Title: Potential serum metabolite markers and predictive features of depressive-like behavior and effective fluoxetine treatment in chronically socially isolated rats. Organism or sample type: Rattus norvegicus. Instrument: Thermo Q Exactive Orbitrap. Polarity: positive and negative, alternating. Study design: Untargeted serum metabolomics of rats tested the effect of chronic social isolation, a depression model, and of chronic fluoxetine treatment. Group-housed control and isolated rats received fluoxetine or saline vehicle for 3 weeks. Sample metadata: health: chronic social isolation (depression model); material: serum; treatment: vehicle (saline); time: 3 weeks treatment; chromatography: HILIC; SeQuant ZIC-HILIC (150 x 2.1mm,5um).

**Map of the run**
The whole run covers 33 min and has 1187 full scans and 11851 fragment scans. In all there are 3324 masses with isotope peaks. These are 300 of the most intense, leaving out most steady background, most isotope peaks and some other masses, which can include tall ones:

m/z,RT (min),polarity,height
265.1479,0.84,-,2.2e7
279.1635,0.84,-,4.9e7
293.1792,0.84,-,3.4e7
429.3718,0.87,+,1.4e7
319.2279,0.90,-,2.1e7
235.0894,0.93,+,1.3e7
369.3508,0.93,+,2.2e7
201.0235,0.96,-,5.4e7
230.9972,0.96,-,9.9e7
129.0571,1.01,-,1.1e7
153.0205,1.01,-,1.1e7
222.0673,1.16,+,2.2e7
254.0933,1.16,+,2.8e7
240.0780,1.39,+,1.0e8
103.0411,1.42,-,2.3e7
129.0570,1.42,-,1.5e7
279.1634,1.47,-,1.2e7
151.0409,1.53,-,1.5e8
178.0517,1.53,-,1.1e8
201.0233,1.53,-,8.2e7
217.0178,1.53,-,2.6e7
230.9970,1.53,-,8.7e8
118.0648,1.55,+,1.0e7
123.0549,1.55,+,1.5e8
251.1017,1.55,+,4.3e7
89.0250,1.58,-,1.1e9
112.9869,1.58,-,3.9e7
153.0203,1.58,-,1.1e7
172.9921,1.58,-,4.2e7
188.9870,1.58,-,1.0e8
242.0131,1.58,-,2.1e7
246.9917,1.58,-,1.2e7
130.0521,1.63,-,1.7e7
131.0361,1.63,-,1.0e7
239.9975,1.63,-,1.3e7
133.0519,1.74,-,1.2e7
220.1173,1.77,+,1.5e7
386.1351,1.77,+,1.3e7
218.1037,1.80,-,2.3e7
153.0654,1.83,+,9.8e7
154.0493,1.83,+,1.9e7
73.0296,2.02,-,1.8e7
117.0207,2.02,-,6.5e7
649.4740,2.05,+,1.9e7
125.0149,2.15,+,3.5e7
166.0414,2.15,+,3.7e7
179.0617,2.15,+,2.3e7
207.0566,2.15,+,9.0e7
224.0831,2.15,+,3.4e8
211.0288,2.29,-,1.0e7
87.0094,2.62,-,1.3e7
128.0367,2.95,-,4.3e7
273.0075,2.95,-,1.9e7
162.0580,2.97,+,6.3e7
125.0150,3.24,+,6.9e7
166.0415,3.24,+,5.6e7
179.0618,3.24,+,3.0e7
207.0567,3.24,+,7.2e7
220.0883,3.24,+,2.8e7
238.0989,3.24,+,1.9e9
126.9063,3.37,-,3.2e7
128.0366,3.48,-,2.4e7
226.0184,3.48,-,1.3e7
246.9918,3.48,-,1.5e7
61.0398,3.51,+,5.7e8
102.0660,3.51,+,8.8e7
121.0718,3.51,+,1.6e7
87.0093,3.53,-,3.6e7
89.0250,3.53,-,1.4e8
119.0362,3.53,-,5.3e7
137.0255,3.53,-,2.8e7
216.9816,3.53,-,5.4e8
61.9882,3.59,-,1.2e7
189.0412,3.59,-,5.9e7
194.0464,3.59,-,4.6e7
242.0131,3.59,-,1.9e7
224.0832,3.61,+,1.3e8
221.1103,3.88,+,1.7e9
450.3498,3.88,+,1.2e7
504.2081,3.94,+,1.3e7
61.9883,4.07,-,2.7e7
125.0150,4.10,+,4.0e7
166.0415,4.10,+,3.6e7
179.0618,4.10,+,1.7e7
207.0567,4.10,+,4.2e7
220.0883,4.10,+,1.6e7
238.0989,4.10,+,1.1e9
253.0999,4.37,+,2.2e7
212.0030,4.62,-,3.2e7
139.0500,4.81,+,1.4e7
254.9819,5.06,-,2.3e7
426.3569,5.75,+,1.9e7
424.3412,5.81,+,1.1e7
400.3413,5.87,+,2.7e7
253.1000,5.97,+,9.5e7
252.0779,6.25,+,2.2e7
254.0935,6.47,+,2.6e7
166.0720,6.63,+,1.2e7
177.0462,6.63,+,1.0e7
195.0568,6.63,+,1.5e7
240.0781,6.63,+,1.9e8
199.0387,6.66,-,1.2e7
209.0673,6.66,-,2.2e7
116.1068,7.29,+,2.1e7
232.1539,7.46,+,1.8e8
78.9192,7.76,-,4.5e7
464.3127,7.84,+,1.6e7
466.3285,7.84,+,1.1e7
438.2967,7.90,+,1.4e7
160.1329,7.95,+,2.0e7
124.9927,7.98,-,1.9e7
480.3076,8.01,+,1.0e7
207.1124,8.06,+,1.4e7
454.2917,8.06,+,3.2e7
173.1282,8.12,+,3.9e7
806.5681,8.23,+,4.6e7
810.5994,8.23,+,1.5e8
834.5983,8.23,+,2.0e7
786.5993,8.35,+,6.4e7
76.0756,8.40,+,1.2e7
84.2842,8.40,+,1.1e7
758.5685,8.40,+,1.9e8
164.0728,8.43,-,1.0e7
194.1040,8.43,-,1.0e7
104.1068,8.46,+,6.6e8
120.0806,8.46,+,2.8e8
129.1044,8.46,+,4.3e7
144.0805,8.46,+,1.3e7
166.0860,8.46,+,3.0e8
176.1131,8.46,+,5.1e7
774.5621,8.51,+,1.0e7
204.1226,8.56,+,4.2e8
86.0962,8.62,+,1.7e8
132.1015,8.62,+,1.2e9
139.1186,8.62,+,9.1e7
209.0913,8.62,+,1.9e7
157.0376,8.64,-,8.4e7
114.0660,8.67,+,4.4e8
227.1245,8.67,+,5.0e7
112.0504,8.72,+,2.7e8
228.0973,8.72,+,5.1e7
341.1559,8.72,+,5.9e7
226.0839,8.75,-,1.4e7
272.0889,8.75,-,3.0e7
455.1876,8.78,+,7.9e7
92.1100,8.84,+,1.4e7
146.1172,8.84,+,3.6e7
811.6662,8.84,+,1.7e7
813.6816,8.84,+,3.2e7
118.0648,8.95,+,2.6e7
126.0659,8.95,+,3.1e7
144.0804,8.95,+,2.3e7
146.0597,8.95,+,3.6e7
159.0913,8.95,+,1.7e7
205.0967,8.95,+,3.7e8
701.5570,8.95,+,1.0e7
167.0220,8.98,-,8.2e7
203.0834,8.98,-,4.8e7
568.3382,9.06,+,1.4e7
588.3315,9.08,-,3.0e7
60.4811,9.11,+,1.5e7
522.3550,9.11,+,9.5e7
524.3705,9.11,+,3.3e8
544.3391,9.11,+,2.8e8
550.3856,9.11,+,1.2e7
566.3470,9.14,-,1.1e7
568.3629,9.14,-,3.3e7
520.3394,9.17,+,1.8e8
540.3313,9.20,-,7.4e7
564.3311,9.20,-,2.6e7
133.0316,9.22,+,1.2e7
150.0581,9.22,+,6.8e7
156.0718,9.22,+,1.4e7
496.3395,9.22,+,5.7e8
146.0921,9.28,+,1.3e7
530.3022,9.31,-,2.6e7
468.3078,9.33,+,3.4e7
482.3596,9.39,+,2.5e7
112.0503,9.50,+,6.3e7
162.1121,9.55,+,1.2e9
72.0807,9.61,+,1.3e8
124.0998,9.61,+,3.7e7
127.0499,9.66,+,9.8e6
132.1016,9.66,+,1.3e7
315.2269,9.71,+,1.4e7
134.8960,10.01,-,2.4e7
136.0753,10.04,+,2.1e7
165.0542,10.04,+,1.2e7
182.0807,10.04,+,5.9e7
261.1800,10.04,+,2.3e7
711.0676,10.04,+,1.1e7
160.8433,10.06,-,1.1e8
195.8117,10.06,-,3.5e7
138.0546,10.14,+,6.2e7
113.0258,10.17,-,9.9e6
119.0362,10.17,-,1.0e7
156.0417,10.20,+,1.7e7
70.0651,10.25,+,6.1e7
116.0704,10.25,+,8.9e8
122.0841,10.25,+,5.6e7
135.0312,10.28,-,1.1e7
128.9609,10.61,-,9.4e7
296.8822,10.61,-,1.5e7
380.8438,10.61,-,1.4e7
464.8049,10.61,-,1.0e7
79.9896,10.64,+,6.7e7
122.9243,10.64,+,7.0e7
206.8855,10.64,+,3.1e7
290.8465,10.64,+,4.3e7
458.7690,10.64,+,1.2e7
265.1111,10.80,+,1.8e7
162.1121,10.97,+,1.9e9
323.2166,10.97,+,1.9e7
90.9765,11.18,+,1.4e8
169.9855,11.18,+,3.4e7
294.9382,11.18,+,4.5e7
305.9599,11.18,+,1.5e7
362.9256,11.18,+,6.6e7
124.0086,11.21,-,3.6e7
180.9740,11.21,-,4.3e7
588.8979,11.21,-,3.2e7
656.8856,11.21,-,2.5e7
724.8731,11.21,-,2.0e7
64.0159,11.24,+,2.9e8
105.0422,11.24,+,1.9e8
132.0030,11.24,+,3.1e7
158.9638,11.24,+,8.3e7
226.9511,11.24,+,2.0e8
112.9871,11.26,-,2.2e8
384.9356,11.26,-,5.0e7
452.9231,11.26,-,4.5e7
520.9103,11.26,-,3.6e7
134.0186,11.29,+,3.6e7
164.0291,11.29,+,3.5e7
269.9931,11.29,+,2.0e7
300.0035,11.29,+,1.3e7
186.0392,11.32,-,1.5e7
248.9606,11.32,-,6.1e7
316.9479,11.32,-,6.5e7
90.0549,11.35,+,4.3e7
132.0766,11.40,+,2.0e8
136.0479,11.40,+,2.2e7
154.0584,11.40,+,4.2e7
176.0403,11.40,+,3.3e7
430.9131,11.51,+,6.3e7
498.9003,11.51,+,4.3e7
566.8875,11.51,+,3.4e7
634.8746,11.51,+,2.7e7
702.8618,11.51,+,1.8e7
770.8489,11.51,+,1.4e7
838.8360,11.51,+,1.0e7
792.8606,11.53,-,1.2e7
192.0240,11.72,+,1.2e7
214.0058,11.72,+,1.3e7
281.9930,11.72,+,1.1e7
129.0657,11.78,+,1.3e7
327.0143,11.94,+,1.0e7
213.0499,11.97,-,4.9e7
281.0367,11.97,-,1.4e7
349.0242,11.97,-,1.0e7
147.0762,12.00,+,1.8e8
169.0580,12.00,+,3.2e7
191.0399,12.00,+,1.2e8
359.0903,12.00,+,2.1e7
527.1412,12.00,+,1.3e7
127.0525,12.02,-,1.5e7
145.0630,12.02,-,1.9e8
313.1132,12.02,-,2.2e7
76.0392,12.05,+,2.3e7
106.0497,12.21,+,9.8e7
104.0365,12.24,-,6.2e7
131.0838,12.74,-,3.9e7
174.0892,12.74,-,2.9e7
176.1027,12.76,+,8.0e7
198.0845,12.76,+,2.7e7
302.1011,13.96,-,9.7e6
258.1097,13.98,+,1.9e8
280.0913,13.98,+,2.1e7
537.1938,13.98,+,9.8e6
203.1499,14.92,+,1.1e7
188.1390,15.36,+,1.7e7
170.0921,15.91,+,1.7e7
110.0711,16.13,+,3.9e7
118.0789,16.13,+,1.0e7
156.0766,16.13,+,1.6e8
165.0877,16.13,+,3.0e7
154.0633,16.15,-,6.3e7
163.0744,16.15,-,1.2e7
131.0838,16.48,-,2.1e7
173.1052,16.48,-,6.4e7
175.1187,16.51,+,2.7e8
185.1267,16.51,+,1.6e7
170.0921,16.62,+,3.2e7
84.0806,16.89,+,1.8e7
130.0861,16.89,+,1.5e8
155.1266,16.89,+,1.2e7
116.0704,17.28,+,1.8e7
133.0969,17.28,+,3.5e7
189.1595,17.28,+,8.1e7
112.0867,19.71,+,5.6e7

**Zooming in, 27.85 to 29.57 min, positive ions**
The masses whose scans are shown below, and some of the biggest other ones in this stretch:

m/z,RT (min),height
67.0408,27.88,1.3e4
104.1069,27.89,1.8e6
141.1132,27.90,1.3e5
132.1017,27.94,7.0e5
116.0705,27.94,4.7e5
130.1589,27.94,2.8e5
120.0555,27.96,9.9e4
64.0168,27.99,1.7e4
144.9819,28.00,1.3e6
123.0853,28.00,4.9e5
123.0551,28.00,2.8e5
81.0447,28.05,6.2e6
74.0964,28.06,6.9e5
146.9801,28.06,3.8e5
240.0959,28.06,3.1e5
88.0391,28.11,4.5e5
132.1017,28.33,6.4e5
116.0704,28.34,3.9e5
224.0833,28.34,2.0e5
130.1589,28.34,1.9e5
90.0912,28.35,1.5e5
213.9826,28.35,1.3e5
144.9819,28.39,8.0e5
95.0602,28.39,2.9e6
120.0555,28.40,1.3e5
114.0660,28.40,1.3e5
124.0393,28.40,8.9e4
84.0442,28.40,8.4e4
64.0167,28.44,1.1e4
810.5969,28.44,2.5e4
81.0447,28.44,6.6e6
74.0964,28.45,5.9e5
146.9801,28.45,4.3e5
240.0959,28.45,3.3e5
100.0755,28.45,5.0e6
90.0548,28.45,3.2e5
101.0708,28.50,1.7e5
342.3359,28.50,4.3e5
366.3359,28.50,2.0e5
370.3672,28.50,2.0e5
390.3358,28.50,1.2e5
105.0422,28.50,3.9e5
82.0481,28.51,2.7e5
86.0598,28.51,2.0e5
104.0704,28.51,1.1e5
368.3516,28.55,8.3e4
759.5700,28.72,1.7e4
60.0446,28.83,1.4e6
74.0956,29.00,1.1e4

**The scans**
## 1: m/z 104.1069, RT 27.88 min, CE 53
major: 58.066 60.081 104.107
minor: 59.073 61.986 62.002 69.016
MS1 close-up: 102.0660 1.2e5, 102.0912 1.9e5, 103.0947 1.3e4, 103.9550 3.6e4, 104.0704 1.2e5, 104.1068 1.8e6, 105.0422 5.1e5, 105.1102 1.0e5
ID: [M]+ of C5H14NO; best candidate, uncertain: Choline, C[N+](C)(C)CCO. Confidence 0.67. Likely class: Organonitrogen compounds.
Chance of each structure for C5H14NO [M]+:
- Choline, C[N+](C)(C)CCO (0.67)
- not listed (0.33)
Assigned peaks:
- m/z 58.066 C3H8N+ (loss of C2H6O)
- m/z 60.081 C3H10N+ (loss of C2H4O)
- m/z 104.107 precursor

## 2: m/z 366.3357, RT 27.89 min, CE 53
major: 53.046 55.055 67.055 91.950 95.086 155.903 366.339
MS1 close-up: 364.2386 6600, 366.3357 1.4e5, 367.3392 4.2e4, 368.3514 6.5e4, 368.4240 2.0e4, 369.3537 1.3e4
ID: Best ion formula, uncertain: C23H44NO2+. Confidence 0.83.
Assigned peaks:
- m/z 55.055 C4H7+
- m/z 67.055 C5H7+
- m/z 95.086 C7H11+
- m/z 366.339 precursor

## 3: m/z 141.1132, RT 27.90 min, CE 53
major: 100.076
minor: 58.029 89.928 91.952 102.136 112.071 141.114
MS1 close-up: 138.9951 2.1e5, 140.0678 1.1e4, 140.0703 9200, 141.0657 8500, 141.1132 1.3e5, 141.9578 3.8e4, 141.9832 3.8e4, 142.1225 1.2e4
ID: Best ion formula, uncertain: C6H13N4+. A better scan would help confirm this. Much of the strong signal is not assigned to this ion.

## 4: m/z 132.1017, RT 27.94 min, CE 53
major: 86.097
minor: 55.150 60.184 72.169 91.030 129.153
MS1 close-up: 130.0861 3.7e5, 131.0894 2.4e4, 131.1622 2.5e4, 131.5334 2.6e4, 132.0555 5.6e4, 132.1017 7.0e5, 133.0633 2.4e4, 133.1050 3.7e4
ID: C6H14NO2+; most likely C6H13NO2 as [M+H]+. No structure assigned. Confidence 0.80. Likely class: Carboxylic acids and derivatives.
Chance of each structure for C6H13NO2 [M+H]+:
- Isoleucine, CCC(C)C(N)C(=O)O (0.27)
- Leucine, CC(C)CC(N)C(=O)O (0.05)
- not listed (0.68)
Assigned peaks:
- m/z 86.097 C5H12N+ (loss of CH2O2)

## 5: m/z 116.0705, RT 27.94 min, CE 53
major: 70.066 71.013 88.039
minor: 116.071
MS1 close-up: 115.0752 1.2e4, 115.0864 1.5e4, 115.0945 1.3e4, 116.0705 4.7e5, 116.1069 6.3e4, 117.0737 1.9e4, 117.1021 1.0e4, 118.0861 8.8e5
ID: [M+H]+ of C5H9NO2; best candidate, uncertain: Proline, O=C(O)C1CCCN1. Confidence 0.59. Likely class: Carboxylic acids and derivatives.
Chance of each structure for C5H9NO2 [M+H]+:
- Proline, O=C(O)C1CCCN1 (0.59)
- not listed (0.41)
Assigned peaks:
- m/z 70.066 C4H8N+ (loss of CH2O2)
- m/z 71.013 C3H3O2+ (loss of C2H7N)
- m/z 88.039 C3H6NO2+ (loss of C2H4)
- m/z 116.071 precursor

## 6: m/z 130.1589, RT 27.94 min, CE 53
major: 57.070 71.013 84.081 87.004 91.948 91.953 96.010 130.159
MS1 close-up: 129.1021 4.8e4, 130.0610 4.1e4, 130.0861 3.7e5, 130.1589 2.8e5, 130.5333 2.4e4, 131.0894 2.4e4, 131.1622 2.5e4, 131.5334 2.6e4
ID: Best ion formula, uncertain: C8H20N+. Much of the strong signal is not assigned to this ion. The spectrum may be mixed.

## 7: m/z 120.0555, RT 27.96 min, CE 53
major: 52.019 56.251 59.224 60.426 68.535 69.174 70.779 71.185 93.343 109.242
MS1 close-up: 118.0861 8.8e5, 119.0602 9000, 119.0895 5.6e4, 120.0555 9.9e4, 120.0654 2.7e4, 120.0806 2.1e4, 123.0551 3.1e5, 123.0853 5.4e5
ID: Best ion formula, uncertain: C6H6N3+. Another ion of the same compound would help confirm this. Much of the strong signal is not assigned to this ion.

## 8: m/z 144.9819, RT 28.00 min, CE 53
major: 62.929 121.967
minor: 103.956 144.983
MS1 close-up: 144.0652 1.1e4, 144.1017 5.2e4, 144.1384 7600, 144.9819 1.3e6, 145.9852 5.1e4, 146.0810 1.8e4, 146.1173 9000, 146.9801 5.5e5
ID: Reads as inorganic or metal-containing ion. Confidence 0.80.

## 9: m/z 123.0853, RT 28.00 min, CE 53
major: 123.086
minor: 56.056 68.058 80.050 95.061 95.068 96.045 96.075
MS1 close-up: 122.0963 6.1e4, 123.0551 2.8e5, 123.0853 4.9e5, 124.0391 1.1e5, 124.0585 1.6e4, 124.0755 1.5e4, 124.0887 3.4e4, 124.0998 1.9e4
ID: Mass differences fit HCN to 96.075.

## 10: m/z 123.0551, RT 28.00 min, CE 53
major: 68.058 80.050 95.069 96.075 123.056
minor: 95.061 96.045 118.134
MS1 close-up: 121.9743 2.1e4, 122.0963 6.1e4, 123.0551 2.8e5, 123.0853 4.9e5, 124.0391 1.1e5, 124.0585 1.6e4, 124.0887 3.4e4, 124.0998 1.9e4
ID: Best structure, with high confidence: Nicotinamide, NC(=O)c1cccnc1 (C6H6N2O, [M+H]+). The spectrum may be mixed.

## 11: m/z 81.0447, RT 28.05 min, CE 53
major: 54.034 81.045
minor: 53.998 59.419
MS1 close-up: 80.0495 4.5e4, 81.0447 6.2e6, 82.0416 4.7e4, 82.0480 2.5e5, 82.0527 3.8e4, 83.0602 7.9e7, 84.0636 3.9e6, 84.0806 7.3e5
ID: C4H5N2+; most likely C4H4N2 as [M+H]+. No structure assigned. Confidence 0.88.
Chance of each structure for C4H4N2 [M+H]+:
- Pyrimidine, c1cncnc1 (0.29)
- Pyridazine, c1ccnnc1 (0.07)
- Pyrazine, c1cnccn1 (0.07)
- not listed (0.57)
Assigned peaks:
- m/z 54.034 C3H4N+ (loss of HCN)
- m/z 81.045 precursor

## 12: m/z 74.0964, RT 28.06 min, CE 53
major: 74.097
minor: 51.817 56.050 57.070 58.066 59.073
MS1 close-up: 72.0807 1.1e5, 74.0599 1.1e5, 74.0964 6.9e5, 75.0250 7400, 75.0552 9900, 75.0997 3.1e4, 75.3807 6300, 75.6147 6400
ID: The ion is C4H12N+. Confidence 1.00. Likely class: Organonitrogen compounds.
Assigned peaks:
- m/z 57.070 C4H9+ (loss of NH3)
- m/z 58.066 C3H8N+ (loss of CH4)
- m/z 74.097 precursor

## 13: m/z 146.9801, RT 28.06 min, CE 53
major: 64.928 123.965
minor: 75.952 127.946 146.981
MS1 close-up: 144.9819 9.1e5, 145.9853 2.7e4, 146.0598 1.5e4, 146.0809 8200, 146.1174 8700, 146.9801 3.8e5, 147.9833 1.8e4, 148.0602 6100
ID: Reads as inorganic or metal-containing ion. Confidence 0.65.

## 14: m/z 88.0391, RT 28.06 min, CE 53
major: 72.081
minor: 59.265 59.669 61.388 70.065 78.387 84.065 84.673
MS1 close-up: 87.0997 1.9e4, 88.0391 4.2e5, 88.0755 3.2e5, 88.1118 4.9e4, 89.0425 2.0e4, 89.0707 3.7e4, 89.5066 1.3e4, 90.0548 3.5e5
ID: The ion is C3H6NO2+. Much of the strong signal is not assigned to this ion.

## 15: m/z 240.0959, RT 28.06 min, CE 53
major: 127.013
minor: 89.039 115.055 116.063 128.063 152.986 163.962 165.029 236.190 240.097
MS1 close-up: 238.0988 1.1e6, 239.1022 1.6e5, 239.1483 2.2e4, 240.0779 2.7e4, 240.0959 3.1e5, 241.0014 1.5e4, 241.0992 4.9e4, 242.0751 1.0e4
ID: The ion is C13H17ClNO+. What was isolated is the M+2 isotope of that ion.

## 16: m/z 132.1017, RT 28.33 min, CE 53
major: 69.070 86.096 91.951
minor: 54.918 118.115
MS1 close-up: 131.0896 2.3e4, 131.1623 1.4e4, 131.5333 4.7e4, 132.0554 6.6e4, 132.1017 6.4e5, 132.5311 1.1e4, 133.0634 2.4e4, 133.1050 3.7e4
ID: C6H14NO2+; most likely C6H13NO2 as [M+H]+. No structure assigned. Confidence 0.85. Likely class: Carboxylic acids and derivatives.
Assigned peaks:
- m/z 69.070 C5H9+ (loss of CH5NO2)
- m/z 86.096 C5H12N+ (loss of CH2O2)

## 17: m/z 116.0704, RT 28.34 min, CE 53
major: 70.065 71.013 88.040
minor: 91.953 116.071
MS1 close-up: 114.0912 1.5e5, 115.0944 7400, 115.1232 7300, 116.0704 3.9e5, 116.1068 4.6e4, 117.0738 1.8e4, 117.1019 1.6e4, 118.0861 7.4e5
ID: [M+H]+ of C5H9NO2; best candidate, uncertain: Proline, O=C(O)C1CCCN1. Confidence 0.59. Likely class: Carboxylic acids and derivatives.
Chance of each structure for C5H9NO2 [M+H]+:
- Proline, O=C(O)C1CCCN1 (0.59)
- not listed (0.41)
Assigned peaks:
- m/z 70.065 C4H8N+ (loss of CH2O2)
- m/z 71.013 C3H3O2+ (loss of C2H7N)
- m/z 88.040 C3H6NO2+ (loss of C2H4)
- m/z 116.071 precursor

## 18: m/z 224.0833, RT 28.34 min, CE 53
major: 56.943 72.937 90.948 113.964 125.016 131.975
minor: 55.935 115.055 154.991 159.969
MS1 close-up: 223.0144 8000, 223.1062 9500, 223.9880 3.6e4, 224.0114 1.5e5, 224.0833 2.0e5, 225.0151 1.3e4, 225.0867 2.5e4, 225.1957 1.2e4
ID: Unassigned.

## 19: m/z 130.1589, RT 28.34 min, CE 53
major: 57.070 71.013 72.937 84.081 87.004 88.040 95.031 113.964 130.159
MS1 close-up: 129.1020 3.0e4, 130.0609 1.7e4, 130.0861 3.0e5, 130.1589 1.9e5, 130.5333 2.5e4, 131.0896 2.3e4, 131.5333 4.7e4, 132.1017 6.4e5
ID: The ion is C8H20N+. Much of the strong signal is not assigned to this ion. The spectrum may be mixed.

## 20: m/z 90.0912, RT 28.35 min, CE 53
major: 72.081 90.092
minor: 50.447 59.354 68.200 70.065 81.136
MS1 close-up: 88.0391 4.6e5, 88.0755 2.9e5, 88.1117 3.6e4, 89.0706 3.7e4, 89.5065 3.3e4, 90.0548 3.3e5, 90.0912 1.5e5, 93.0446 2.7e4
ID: [M+H]+ of C4H11NO; a weak lead is Dimethylethanolamine, CN(C)CCO or something close to it. Confidence 0.52. Likely class: Organonitrogen compounds. The spectrum may be mixed.
Chance of each structure for C4H11NO [M+H]+:
- Dimethylethanolamine, CN(C)CCO (0.45)
- not listed (0.55)
Assigned peaks:
- m/z 72.081 C4H10N+ (loss of H2O)
- m/z 90.092 precursor

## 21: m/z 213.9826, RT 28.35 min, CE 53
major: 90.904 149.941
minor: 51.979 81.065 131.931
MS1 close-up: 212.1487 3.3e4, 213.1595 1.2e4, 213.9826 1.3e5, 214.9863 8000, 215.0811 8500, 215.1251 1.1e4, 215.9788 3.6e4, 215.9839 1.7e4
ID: Reads as inorganic or metal-containing ion. A better scan would help confirm this. Confidence 0.78.

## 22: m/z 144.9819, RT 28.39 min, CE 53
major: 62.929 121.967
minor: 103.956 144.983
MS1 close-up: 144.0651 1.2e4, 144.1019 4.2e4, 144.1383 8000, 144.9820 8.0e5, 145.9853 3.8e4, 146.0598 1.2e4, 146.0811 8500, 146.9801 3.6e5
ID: Reads as inorganic or metal-containing ion. Confidence 0.80.

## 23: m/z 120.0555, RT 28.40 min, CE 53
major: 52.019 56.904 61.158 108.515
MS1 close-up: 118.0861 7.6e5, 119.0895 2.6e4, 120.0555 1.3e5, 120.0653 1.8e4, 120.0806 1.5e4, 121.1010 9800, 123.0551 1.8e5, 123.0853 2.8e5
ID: Best ion formula, uncertain: C6H6N3+. A better scan would help confirm this. Much of the strong signal is not assigned to this ion.

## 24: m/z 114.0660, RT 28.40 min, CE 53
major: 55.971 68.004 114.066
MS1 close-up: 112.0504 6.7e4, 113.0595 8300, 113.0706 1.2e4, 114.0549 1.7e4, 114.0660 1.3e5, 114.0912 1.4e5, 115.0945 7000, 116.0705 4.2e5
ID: The ion is C4H8N3O+. A better scan would help confirm this. The spectrum may be mixed.

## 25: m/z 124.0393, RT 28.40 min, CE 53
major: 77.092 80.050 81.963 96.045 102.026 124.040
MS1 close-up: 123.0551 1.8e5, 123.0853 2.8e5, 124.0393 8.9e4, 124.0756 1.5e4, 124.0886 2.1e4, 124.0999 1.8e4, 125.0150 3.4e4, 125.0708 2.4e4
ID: C6H6NO2+; most likely C6H5NO2 as [M+H]+. No structure assigned. Confidence 0.78.
Chance of each structure for C6H5NO2 [M+H]+:
- nicotinic acid, O=C(O)c1cccnc1 (0.47)
- Isonicotinic acid, O=C(O)c1ccncc1 (0.15)
- not listed (0.38)
Assigned peaks:
- m/z 80.050 C5H6N+ (loss of CO2)
- m/z 96.045 C5H6NO+ (loss of CO)
- m/z 124.040 precursor

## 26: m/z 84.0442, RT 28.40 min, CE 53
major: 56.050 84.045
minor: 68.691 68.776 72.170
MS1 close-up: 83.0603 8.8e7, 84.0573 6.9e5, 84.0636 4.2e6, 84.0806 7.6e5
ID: The ion is C4H6NO+. A better scan would help confirm this. The spectrum may be mixed.

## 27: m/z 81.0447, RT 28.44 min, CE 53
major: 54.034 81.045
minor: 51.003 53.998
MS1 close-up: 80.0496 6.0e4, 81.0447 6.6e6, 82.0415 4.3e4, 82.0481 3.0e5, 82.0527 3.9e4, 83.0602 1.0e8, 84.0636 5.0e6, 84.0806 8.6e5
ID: C4H5N2+; most likely C4H4N2 as [M+H]+. No structure assigned. Confidence 0.88.
Chance of each structure for C4H4N2 [M+H]+:
- Pyrimidine, c1cncnc1 (0.29)
- Pyridazine, c1ccnnc1 (0.07)
- Pyrazine, c1cnccn1 (0.07)
- not listed (0.57)
Assigned peaks:
- m/z 54.034 C3H4N+ (loss of HCN)
- m/z 81.045 precursor

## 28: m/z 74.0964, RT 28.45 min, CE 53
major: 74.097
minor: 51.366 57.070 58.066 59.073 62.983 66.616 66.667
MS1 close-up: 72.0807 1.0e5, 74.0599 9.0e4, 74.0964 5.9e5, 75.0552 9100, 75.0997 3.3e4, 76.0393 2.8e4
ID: The ion is C4H12N+. Confidence 1.00. Likely class: Organonitrogen compounds.
Assigned peaks:
- m/z 57.070 C4H9+ (loss of NH3)
- m/z 58.066 C3H8N+ (loss of CH4)
- m/z 74.097 precursor

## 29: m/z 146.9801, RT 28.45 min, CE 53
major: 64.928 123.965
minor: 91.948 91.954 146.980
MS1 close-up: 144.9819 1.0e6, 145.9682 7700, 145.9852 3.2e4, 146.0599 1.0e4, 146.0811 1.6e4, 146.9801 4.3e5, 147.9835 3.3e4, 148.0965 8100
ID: Reads as inorganic or metal-containing ion. Confidence 0.65.

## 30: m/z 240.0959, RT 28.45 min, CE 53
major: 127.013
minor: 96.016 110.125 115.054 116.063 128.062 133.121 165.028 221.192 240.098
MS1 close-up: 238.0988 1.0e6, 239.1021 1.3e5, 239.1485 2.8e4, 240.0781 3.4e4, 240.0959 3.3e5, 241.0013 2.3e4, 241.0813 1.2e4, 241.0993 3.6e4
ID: The ion is C13H17ClNO+. What was isolated is the M+2 isotope of that ion.

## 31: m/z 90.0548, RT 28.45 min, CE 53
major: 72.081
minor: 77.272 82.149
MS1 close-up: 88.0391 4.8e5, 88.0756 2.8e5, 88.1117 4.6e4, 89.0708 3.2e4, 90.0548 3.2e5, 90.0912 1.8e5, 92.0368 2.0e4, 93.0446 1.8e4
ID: The ion is C3H8NO2+. A better scan would help confirm this. Much of the strong signal is not assigned to this ion.

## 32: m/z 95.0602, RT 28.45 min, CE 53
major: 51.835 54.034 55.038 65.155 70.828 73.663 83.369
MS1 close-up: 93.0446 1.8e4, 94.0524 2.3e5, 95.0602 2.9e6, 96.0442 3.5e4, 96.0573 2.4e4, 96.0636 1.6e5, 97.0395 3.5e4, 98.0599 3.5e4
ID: The ion is C5H7N2+. Much of the strong signal is not assigned to this ion.

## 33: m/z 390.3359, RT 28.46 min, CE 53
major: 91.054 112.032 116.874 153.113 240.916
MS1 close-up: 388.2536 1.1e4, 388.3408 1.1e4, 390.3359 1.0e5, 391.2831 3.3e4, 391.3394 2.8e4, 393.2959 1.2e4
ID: The ion is C25H44NO2+. Much of the strong signal is not assigned to this ion.

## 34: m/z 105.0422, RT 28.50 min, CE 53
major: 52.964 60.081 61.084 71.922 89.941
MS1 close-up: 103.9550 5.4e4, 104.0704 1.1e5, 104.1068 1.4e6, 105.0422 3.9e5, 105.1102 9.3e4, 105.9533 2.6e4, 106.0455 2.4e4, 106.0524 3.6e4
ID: Best ion formula, uncertain: C4H6N2Na+. Another ion of the same compound would help confirm this. Much of the strong signal is not assigned to this ion.

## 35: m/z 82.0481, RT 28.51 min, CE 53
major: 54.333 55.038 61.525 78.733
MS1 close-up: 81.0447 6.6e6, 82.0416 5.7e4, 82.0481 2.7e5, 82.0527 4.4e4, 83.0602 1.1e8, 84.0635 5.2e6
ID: Best ion formula, uncertain: C4H5N2+. What was isolated is the M+1 isotope of that ion.

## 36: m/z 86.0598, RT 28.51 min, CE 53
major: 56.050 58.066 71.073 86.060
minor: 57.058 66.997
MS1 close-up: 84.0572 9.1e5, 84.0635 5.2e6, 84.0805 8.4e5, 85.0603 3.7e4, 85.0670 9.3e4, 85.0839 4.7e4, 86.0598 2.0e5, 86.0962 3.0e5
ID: C4H8NO+; most likely C4H7NO as [M+H]+. No structure assigned. The spectrum may be mixed.

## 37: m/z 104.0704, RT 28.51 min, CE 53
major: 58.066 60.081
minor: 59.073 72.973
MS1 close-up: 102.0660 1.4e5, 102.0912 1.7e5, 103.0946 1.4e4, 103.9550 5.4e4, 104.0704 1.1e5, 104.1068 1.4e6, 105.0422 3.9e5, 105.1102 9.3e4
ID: C4H10NO2+; most likely C4H9NO2 as [M+H]+. No structure assigned. Confidence 0.74. The spectrum may be mixed.
Assigned peaks:
- m/z 58.066 C3H8N+ (loss of CH2O2)
- m/z 60.081 C3H10N+ (loss of CO2)

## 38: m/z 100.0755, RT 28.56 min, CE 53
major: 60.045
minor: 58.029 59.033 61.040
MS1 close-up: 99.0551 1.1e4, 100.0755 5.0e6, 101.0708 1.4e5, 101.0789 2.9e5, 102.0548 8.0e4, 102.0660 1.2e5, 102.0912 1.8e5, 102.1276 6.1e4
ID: The ion is C5H10NO+. Confidence 1.00.
Assigned peaks:
- m/z 58.029 C2H4NO+ (loss of C3H6)
- m/z 60.045 C2H6NO+ (loss of C3H4)

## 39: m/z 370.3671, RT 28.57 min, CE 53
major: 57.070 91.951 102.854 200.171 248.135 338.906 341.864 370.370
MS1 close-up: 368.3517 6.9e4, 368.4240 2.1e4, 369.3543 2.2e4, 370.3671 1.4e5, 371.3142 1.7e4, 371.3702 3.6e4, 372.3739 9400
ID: The ion is C23H48NO2+. A better scan would help confirm this. Much of the strong signal is not assigned to this ion.

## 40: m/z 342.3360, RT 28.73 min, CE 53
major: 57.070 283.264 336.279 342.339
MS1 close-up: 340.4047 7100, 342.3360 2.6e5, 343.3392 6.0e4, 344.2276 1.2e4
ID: The ion is C21H44NO2+. Confidence 0.98.
Assigned peaks:
- m/z 57.070 C4H9+
- m/z 283.264 C18H35O2+ (loss of C3H9N)
- m/z 342.339 precursor

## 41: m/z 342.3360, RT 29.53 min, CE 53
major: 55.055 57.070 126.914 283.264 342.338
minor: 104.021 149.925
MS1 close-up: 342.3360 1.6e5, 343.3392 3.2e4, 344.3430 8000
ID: The ion is C21H44NO2+. Confidence 0.99.
Assigned peaks:
- m/z 55.055 C4H7+
- m/z 57.070 C4H9+
- m/z 283.264 C18H35O2+ (loss of C3H9N)
- m/z 342.338 precursor

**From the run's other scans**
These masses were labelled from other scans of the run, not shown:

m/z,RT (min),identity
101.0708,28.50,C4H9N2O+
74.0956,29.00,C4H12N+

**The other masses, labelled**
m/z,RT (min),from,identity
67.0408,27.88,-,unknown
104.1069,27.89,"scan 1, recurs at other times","tentatively Choline, C5H14NO [M]+ (perhaps background, or a peak's tail)"
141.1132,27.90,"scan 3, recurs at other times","tentatively C6H13N4+ (the spectrum may be mixed) (perhaps background, or a peak's tail)"
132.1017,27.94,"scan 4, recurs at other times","probably C6H13NO2 [M+H]+ (perhaps background, or a peak's tail)"
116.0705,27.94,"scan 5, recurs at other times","tentatively Proline, C5H9NO2 [M+H]+ (perhaps background, or a peak's tail)"
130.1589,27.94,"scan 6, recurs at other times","tentatively C8H20N+ (the spectrum may be mixed) (perhaps background, or a peak's tail)"
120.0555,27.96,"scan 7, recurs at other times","tentatively C6H6N3+ (the spectrum may be mixed) (perhaps background, or a peak's tail)"
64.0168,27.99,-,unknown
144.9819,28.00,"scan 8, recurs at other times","probably an inorganic or metal-containing ion (perhaps background, or a peak's tail)"
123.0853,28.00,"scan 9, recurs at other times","unknown (perhaps background, or a peak's tail)"
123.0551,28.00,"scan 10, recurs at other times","likely Nicotinamide, C6H6N2O [M+H]+ (the spectrum may be mixed) (perhaps background, or a peak's tail)"
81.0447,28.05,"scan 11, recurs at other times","probably C4H4N2 [M+H]+ (perhaps background, or a peak's tail)"
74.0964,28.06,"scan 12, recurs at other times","C4H12N+ (perhaps background, or a peak's tail)"
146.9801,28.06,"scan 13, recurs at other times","probably an inorganic or metal-containing ion (perhaps background, or a peak's tail)"
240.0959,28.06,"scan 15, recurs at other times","perhaps an isotope peak of C13H17ClNO+ (perhaps background, or a peak's tail)"
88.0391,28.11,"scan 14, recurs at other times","probably C3H6NO2+ (the spectrum may be mixed) (perhaps background, or a peak's tail)"
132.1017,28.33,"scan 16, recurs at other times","probably C6H13NO2 [M+H]+ (perhaps background, or a peak's tail)"
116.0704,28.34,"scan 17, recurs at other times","tentatively Proline, C5H9NO2 [M+H]+ (perhaps background, or a peak's tail)"
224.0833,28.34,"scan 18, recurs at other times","unknown (perhaps background, or a peak's tail)"
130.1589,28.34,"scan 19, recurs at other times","probably C8H20N+ (the spectrum may be mixed) (perhaps background, or a peak's tail)"
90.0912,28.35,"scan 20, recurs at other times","tentatively Dimethylethanolamine or an isomer, C4H11NO [M+H]+ (the spectrum may be mixed) (perhaps background, or a peak's tail)"
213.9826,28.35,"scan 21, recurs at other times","probably an inorganic or metal-containing ion (perhaps background, or a peak's tail)"
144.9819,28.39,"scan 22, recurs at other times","probably an inorganic or metal-containing ion (perhaps background, or a peak's tail)"
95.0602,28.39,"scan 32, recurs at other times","probably C5H7N2+ (the spectrum may be mixed) (perhaps background, or a peak's tail)"
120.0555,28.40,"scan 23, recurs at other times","tentatively C6H6N3+ (the spectrum may be mixed) (perhaps background, or a peak's tail)"
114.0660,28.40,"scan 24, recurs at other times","probably C4H8N3O+ (the spectrum may be mixed) (perhaps background, or a peak's tail)"
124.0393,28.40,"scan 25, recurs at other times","probably C6H5NO2 [M+H]+ (perhaps background, or a peak's tail)"
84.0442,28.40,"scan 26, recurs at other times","probably C4H6NO+ (the spectrum may be mixed) (perhaps background, or a peak's tail)"
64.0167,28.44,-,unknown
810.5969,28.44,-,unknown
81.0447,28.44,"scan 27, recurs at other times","probably C4H4N2 [M+H]+ (perhaps background, or a peak's tail)"
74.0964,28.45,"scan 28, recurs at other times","C4H12N+ (perhaps background, or a peak's tail)"
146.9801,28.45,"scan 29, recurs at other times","probably an inorganic or metal-containing ion (perhaps background, or a peak's tail)"
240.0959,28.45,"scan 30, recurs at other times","perhaps an isotope peak of C13H17ClNO+ (perhaps background, or a peak's tail)"
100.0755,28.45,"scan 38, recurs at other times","C5H10NO+ (perhaps background, or a peak's tail)"
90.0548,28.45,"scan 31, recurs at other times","probably C3H8NO2+ (the spectrum may be mixed) (perhaps background, or a peak's tail)"
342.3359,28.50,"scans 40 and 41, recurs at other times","C21H44NO2+ (perhaps background, or a peak's tail)"
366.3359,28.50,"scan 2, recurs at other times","tentatively C23H44NO2+ (perhaps background, or a peak's tail)"
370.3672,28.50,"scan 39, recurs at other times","probably C23H48NO2+ (the spectrum may be mixed) (perhaps background, or a peak's tail)"
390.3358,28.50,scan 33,probably C25H44NO2+ (the spectrum may be mixed)
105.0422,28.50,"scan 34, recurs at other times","tentatively C4H6N2Na+ (the spectrum may be mixed) (perhaps background, or a peak's tail)"
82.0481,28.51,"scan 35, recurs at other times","perhaps an isotope peak of C4H5N2+ (perhaps background, or a peak's tail)"
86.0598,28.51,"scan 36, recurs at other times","probably C4H7NO [M+H]+ (the spectrum may be mixed) (perhaps background, or a peak's tail)"
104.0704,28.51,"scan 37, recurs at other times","probably C4H9NO2 [M+H]+ (the spectrum may be mixed) (perhaps background, or a peak's tail)"
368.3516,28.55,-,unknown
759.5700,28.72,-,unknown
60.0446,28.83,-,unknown